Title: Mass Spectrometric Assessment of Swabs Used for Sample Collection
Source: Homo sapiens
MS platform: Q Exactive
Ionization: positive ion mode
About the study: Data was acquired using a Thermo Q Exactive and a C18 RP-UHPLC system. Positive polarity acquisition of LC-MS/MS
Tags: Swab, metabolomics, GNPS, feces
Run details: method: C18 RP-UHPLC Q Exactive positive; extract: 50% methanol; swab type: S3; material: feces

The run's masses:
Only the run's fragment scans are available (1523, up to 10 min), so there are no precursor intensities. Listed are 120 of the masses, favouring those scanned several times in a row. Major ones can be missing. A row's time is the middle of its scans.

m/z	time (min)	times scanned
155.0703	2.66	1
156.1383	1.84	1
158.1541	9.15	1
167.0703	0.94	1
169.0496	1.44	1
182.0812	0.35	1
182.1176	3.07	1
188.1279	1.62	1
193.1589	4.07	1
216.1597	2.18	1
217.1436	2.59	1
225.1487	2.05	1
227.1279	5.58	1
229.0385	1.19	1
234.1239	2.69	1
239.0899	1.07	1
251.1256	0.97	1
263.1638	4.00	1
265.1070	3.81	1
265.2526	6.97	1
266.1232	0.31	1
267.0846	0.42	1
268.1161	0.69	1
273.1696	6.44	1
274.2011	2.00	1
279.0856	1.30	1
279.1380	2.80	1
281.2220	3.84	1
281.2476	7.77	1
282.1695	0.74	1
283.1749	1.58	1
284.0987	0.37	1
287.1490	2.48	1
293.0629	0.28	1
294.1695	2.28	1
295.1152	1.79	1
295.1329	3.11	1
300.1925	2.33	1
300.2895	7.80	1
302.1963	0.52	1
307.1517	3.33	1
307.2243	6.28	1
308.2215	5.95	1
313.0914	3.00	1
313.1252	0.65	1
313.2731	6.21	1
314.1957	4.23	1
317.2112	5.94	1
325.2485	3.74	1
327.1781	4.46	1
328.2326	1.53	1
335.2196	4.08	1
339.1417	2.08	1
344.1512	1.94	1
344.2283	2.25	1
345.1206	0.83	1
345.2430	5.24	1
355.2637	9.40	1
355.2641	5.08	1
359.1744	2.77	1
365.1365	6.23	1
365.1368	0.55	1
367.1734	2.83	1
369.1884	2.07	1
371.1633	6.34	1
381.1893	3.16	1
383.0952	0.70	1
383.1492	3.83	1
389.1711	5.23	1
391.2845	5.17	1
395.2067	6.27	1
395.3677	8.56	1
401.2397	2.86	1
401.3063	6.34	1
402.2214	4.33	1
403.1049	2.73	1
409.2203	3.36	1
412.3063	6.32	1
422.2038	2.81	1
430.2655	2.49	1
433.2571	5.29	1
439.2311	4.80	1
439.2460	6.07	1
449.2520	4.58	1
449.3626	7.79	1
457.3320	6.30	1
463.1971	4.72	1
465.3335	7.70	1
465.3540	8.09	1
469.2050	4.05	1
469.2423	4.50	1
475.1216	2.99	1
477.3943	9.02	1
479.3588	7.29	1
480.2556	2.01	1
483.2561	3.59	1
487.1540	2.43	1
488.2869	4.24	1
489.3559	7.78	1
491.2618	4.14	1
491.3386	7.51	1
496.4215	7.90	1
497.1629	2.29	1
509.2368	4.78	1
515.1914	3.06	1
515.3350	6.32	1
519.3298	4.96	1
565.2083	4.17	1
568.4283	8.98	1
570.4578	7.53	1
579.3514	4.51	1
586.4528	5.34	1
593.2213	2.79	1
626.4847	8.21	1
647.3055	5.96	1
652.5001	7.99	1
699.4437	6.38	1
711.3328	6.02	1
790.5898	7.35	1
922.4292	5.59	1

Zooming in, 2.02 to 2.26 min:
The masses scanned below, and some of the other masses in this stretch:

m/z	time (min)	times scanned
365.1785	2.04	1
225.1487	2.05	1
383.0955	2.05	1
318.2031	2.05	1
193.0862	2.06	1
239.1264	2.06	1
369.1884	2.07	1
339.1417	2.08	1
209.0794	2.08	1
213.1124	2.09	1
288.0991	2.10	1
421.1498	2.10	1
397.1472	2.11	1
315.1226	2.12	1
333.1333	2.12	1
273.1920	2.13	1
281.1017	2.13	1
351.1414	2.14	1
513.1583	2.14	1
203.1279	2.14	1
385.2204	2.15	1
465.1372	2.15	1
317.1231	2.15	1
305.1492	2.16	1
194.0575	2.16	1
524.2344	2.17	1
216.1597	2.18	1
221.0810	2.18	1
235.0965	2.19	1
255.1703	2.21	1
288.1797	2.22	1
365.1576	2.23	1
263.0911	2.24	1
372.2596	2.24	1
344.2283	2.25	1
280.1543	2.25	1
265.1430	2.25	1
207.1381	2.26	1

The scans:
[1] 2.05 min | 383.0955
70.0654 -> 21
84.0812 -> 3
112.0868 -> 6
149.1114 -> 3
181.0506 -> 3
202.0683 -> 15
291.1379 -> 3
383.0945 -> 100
By mass alone: 112.0868 C5H10N3+, 84.0812 C5H10N+, 70.0654 C4H8N+. Possible markers: 70.0654 (proline immonium). Candidate ion formulas, none certain: C14H19N6O3S2+ 0.49.

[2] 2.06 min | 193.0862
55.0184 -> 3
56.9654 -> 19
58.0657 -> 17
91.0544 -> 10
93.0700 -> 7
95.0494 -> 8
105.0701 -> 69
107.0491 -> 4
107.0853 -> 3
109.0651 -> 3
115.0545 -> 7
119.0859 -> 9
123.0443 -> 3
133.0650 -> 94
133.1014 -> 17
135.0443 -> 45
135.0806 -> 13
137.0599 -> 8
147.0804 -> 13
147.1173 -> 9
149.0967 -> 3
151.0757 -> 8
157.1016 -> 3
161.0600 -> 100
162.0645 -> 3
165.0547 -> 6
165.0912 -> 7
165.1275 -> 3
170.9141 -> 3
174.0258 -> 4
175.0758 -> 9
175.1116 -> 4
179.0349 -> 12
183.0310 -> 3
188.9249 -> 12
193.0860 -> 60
The ion is C11H13O3+.
Peak formulas, by exact mass:
91.0544 C7H7+ loss of C4H6O3
93.0700 C7H9+ loss of C4H4O3
95.0494 C6H7O+ loss of C5H6O2
105.0701 C8H9+ loss of C3H4O3
115.0545 C9H7+ loss of C2H6O3
119.0859 C9H11+ loss of C2H2O3
133.0650 C9H9O+ loss of C2H4O2
135.0443 C8H7O2+ loss of C3H6O
135.0806 C9H11O+ loss of C2H2O2
137.0599 C8H9O2+ loss of C3H4O
147.0804 C10H11O+ loss of CH2O2
151.0757 C9H11O2+ loss of C2H2O
161.0600 C10H9O2+ loss of CH4O
165.0547 C9H9O3+ loss of C2H4
165.0912 C10H13O2+ loss of CO
175.0758 C11H11O2+ loss of H2O
193.0860 C11H13O3+ (precursor)

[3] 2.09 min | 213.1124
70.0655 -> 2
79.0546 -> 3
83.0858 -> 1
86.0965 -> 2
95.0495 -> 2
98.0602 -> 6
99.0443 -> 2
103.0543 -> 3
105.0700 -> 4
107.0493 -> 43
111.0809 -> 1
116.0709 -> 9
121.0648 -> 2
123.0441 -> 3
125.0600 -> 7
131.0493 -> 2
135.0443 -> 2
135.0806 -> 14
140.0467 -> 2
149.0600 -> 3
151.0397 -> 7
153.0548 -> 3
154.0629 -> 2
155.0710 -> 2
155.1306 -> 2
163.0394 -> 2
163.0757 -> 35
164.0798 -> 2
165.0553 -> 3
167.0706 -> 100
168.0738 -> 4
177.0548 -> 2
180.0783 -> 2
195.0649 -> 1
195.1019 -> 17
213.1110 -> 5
The ion is C11H17O4+. Likely class: Phenols.
Peak formulas, by exact mass:
107.0493 C7H7O+ loss of C4H10O3
125.0600 C7H9O2+ loss of C4H8O2
135.0806 C9H11O+ loss of C2H6O3
151.0397 C8H7O3+
163.0757 C10H11O2+
167.0706 C9H11O3+ loss of C2H6O
195.1019 C11H15O3+ loss of H2O
213.1110 C11H17O4+ (precursor)

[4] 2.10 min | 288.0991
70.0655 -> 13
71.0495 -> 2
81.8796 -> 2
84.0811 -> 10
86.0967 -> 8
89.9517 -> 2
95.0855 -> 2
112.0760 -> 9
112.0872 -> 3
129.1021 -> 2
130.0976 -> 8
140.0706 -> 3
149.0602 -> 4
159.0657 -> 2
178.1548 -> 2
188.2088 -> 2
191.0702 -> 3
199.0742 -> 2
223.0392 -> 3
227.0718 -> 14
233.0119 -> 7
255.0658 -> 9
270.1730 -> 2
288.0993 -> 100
By mass alone: 159.0657 C7H11O4+, 140.0706 C7H10NO2+, 130.0976 C5H12N3O+, 112.0760 C6H10NO+, 95.0855 C7H11+, 86.0967 C5H12N+, 84.0811 C5H10N+, 71.0495 C4H7O+, 70.0655 C4H8N+. Possible markers: 86.0967 (leucine or isoleucine immonium), 84.0811 (lysine or pipecolate immonium), 70.0655 (proline immonium).

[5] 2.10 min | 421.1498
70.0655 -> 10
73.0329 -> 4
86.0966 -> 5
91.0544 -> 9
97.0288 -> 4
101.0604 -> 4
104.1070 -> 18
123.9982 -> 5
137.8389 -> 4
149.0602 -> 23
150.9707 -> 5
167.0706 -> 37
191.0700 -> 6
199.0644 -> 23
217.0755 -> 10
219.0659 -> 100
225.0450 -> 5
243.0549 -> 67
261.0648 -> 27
By mass alone: 104.1070 C5H14NO+, 91.0544 C7H7+, 86.0966 C5H12N+, 70.0655 C4H8N+. Possible markers: 104.1070 (choline).

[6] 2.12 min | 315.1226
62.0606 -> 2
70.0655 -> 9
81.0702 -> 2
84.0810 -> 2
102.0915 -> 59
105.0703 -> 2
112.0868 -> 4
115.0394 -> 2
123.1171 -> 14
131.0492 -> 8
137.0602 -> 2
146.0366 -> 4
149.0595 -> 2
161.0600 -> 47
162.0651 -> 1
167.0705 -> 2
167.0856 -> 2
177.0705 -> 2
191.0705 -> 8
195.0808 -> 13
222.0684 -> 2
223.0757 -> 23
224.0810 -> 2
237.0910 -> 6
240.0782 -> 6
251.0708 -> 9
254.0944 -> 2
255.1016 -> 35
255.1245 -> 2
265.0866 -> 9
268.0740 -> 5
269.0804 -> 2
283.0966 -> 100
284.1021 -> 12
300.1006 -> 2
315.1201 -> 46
The ion is C18H19O5+.
Peak formulas, by exact mass:
131.0492 C9H7O+ loss of C9H12O4
161.0600 C10H9O2+ loss of C8H10O3
191.0705 C11H11O3+ loss of C7H8O2
195.0808 C14H11O+ loss of C4H8O4
223.0757 C15H11O2+ loss of C3H8O3
237.0910 C16H13O2+ loss of C2H6O3
251.0708 C16H11O3+
255.1016 C16H15O3+ loss of C2H4O2
265.0866 C17H13O3+
283.0966 C17H15O4+ loss of CH4O
315.1201 C18H19O5+ (precursor)

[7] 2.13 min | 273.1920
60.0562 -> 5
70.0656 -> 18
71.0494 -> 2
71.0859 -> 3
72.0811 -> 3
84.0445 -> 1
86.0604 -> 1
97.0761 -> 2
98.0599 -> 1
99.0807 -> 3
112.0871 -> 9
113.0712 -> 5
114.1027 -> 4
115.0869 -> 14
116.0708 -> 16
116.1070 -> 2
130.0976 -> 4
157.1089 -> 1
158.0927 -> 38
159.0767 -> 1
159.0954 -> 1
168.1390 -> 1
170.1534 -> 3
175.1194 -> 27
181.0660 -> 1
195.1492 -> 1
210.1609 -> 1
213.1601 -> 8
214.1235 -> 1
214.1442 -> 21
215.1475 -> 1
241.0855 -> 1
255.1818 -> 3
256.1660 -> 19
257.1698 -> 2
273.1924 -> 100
Level 2: Arg-C6:0 | C12H24N4O3 | [M+H]+ | CCCCCC(=O)NC(CCCN=C(N)N)C(=O)O.
Peak formulas, by exact mass:
70.0656 C4H8N+
71.0494 C4H7O+
71.0859 C5H11+
72.0811 C4H10N+
86.0604 C4H8NO+ loss of C8H17N3O2
97.0761 C5H9N2+ loss of C7H16N2O3
98.0599 C5H8NO+ loss of C7H17N3O2
99.0807 C6H11O+ loss of C6H14N4O2
112.0871 C5H10N3+ loss of C7H15NO3
113.0712 C5H9N2O+ loss of C7H16N2O2
114.1027 C5H12N3+ loss of C7H13NO3
115.0869 C5H11N2O+ loss of C7H14N2O2
116.0708 C5H10NO2+ loss of C7H15N3O
116.1070 C6H14NO+ loss of C6H11N3O2
130.0976 C5H12N3O+ loss of C7H13NO2
157.1089 C6H13N4O+ loss of C6H12O2
158.0927 C6H12N3O2+ loss of C6H13NO
159.0767 C6H11N2O3+ loss of C6H14N2
168.1390 C10H18NO+ loss of C2H7N3O2
170.1534 C10H20NO+ loss of C2H5N3O2
175.1194 C6H15N4O2+ loss of C6H10O
195.1492 C11H19N2O+ loss of CH6N2O2
210.1609 C11H20N3O+ loss of CH5NO2
213.1601 C11H21N2O2+ loss of CH4N2O
214.1442 C11H20NO3+ loss of CH5N3
256.1660 C12H22N3O3+ loss of NH3
273.1924 C12H25N4O3+ (precursor)

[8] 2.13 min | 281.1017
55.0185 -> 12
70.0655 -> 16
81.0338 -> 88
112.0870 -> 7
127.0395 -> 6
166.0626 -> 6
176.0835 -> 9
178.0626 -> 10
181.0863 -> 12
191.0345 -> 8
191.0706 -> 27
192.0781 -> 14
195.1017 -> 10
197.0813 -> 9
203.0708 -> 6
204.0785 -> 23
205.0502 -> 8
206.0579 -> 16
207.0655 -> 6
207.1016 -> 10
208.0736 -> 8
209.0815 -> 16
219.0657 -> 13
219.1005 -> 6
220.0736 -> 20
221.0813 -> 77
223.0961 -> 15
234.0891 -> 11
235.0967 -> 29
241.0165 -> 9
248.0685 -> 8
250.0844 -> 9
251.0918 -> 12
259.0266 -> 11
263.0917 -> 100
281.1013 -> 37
C14H17O6+ fits the precursor's mass; [M+H]+ of C14H16O6. Structure not assigned.
Peak formulas, by exact mass:
55.0185 C3H3O+
81.0338 C5H5O+
127.0395 C6H7O3+ loss of C8H10O3
181.0863 C10H13O3+ loss of C4H4O3
191.0345 C10H7O4+ loss of C4H10O2
191.0706 C11H11O3+ loss of C3H6O3
192.0781 C11H12O3+•
195.1017 C11H15O3+ loss of C3H2O3
197.0813 C10H13O4+ loss of C4H4O2
203.0708 C12H11O3+ loss of C2H6O3
204.0785 C12H12O3+•
205.0502 C11H9O4+ loss of C3H8O2
206.0579 C11H10O4+•
207.0655 C11H11O4+ loss of C3H6O2
207.1016 C12H15O3+ loss of C2H2O3
209.0815 C11H13O4+ loss of C3H4O2
219.0657 C12H11O4+ loss of C2H6O2
220.0736 C12H12O4+•
221.0813 C12H13O4+ loss of C2H4O2
223.0961 C12H15O4+ loss of C2H2O2
234.0891 C13H14O4+•
235.0967 C13H15O4+ loss of CH2O2
251.0918 C13H15O5+ loss of CH2O
263.0917 C14H15O5+ loss of H2O
281.1013 C14H17O6+ (precursor)

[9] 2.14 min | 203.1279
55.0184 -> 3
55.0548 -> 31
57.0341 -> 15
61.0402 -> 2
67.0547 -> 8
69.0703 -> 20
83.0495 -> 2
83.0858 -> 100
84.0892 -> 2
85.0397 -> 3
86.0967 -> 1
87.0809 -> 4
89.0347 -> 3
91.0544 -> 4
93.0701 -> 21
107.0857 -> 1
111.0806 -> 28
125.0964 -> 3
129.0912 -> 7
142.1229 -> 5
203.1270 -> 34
The ion is C10H19O4+.
Possible structures (probability):
O=C(CCCCCCO)OCC(O)CO as [M+H-H2O]+ (in silico) 0.11
2,3-dihydroxypropyl hept-4-enoate, CCC=CCCC(=O)OCC(O)CO as [M+H]+ 0.04
other 0.85
Peak formulas, by exact mass:
55.0548 C4H7+ loss of C6H12O4
57.0341 C3H5O+ loss of C7H14O3
67.0547 C5H7+ loss of C5H12O4
69.0703 C5H9+ loss of C5H10O4
83.0858 C6H11+ loss of C4H8O4
87.0809 C5H11O+ loss of C5H8O3
91.0544 C7H7+
93.0701 C7H9+
111.0806 C7H11O+ loss of C3H8O3
129.0912 C7H13O2+ loss of C3H6O2
203.1270 C10H19O4+ (precursor)

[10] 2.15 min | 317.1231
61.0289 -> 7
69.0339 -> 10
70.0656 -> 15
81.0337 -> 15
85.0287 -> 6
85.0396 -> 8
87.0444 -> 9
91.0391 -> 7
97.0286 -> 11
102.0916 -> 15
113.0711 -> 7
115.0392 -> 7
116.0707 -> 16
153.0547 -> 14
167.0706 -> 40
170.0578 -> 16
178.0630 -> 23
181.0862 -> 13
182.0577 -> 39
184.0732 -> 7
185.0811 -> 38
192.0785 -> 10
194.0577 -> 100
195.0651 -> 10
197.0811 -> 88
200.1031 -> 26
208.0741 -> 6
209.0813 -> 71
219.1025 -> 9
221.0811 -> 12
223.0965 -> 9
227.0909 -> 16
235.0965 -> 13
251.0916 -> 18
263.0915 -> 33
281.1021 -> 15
Precursor loses 2 H2O to 281.1021, 3 H2O to 263.0915, C5H8O4 to 185.0811. By mass alone: 153.0547 C8H9O3+, 116.0707 C5H10NO2+, 115.0392 C5H7O3+, 113.0711 C5H9N2O+, 102.0916 C5H12NO+, 97.0286 C5H5O2+, 91.0391 C3H7O3+, 87.0444 C4H7O2+, 85.0396 C3H5N2O+, 85.0287 C4H5O2+, 81.0337 C5H5O+, 70.0656 C4H8N+, 69.0339 C4H5O+, 61.0289 C2H5O2+. Possible markers: 70.0656 (proline immonium).

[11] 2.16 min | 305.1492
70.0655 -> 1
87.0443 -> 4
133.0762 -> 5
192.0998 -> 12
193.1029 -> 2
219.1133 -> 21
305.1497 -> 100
Tentative composition C16H21N2O4+. The call may need more than this one scan.
Peak formulas, by exact mass:
70.0655 C4H8N+
87.0443 C4H7O2+
133.0762 C8H9N2+ loss of C8H12O4
219.1133 C12H15N2O2+ loss of C4H6O2
305.1497 C16H21N2O4+ (precursor)

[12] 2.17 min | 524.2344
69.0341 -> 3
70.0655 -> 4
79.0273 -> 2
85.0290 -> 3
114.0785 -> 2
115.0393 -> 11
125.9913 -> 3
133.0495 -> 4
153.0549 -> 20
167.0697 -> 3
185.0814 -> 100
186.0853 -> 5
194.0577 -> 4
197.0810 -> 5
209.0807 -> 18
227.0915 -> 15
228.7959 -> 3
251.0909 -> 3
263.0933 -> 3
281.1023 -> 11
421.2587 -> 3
C22H38NO13+; most likely C22H34O13 as [M+NH4]+. No structure assigned.
Peak formulas, by exact mass:
115.0393 C5H7O3+
153.0549 C8H9O3+
185.0814 C9H13O4+
197.0810 C10H13O4+
209.0807 C11H13O4+
227.0915 C11H15O5+
281.1023 C14H17O6+

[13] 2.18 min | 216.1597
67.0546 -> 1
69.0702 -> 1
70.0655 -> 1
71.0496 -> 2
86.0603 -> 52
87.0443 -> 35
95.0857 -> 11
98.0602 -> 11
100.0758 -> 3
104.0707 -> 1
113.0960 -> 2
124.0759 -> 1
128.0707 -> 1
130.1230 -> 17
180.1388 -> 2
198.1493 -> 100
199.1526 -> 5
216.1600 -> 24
C11H22NO3+; most likely C11H21NO3 as [M+H]+. No structure assigned. Likely class: Carboxylic acids and derivatives.
Peak formulas, by exact mass:
86.0603 C4H8NO+ loss of C7H14O2
87.0443 C4H7O2+ loss of C7H15NO
95.0857 C7H11+ loss of C4H11NO3
98.0602 C5H8NO+ loss of C6H14O2
130.1230 C7H16NO+ loss of C4H6O2
198.1493 C11H20NO2+ loss of H2O
216.1600 C11H22NO3+ (precursor)

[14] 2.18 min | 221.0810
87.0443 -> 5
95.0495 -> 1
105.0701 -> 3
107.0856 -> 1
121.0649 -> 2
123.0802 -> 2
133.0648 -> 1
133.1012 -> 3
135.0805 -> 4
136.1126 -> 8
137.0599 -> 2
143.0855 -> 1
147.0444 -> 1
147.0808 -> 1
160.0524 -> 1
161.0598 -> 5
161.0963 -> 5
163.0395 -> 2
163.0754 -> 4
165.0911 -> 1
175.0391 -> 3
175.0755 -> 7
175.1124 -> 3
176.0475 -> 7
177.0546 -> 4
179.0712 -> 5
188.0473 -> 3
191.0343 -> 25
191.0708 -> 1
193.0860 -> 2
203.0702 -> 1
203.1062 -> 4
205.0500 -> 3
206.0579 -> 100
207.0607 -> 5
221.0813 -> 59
The ion is C12H13O4+.
Peak formulas, by exact mass:
87.0443 C4H7O2+ loss of C8H6O2
161.0598 C10H9O2+ loss of C2H4O2
163.0754 C10H11O2+ loss of C2H2O2
175.0755 C11H11O2+ loss of CH2O2
177.0546 C10H9O3+ loss of C2H4O
179.0712 C10H11O3+ loss of C2H2O
191.0343 C10H7O4+ loss of C2H6
206.0579 C11H10O4+•
221.0813 C12H13O4+ (precursor)

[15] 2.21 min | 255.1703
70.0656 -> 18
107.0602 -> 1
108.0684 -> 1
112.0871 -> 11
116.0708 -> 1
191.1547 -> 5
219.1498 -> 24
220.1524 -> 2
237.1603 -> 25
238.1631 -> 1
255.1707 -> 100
The ion is C13H23N2O3+.
Peak formulas, by exact mass:
70.0656 C4H8N+ loss of C9H15NO3
116.0708 C5H10NO2+ loss of C8H13NO
191.1547 C12H19N2+ loss of CH2O2 + H2O
219.1498 C13H19N2O+ loss of 2 H2O
237.1603 C13H21N2O2+ loss of H2O
255.1707 C13H23N2O3+ (precursor)

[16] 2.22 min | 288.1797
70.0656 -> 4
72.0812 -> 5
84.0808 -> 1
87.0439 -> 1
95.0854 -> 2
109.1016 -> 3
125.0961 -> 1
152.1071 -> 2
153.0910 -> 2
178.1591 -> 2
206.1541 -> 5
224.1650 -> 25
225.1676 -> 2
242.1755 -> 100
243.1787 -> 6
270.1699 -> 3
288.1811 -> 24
C14H26NO5+; most likely C14H25NO5 as [M+H]+. No structure assigned.
Peak formulas, by exact mass:
72.0812 C4H10N+
206.1541 C13H20NO+
224.1650 C13H22NO2+ loss of CH2O2 + H2O
242.1755 C13H24NO3+ loss of CH2O2
288.1811 C14H26NO5+ (precursor)

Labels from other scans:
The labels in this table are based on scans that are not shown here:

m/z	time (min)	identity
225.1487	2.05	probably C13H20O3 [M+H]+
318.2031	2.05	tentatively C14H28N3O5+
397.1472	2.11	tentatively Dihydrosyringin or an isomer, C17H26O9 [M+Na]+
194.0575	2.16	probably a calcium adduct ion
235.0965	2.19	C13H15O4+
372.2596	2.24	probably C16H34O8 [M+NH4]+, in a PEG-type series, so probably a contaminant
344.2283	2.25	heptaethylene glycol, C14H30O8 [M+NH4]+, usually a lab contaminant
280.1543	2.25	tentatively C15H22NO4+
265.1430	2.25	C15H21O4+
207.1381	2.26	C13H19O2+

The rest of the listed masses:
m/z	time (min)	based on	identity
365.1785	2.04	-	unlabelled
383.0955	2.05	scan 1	unlabelled
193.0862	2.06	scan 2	C11H13O3+
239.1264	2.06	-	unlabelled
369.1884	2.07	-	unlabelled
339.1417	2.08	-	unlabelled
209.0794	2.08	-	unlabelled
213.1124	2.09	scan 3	C11H17O4+
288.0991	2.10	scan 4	unlabelled
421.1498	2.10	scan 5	unlabelled
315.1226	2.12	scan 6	C18H19O5+
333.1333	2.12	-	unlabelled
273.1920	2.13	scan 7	putatively Arg-C6:0, C12H24N4O3 [M+H]+
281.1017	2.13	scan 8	probably C14H16O6 [M+H]+
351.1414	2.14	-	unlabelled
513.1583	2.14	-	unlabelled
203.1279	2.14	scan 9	C10H19O4+
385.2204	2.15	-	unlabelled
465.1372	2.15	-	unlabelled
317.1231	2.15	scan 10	unlabelled
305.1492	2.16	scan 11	tentatively C16H21N2O4+
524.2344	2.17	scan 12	probably C22H34O13 [M+NH4]+
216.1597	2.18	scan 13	probably C11H21NO3 [M+H]+
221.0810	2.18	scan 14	C12H13O4+
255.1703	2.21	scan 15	C13H23N2O3+
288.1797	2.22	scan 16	probably C14H25NO5 [M+H]+
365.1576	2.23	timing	probably [M+K]+ of the molecule that gives 344.2283 (heptaethylene glycol), usually a lab contaminant
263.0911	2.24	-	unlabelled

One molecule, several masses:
- At 2.25 min, 2 masses probably come from one molecule, heptaethylene glycol (C14H30O8), usually a lab contaminant: 344.2283 [M+NH4]+ and 365.1576 [M+K]+.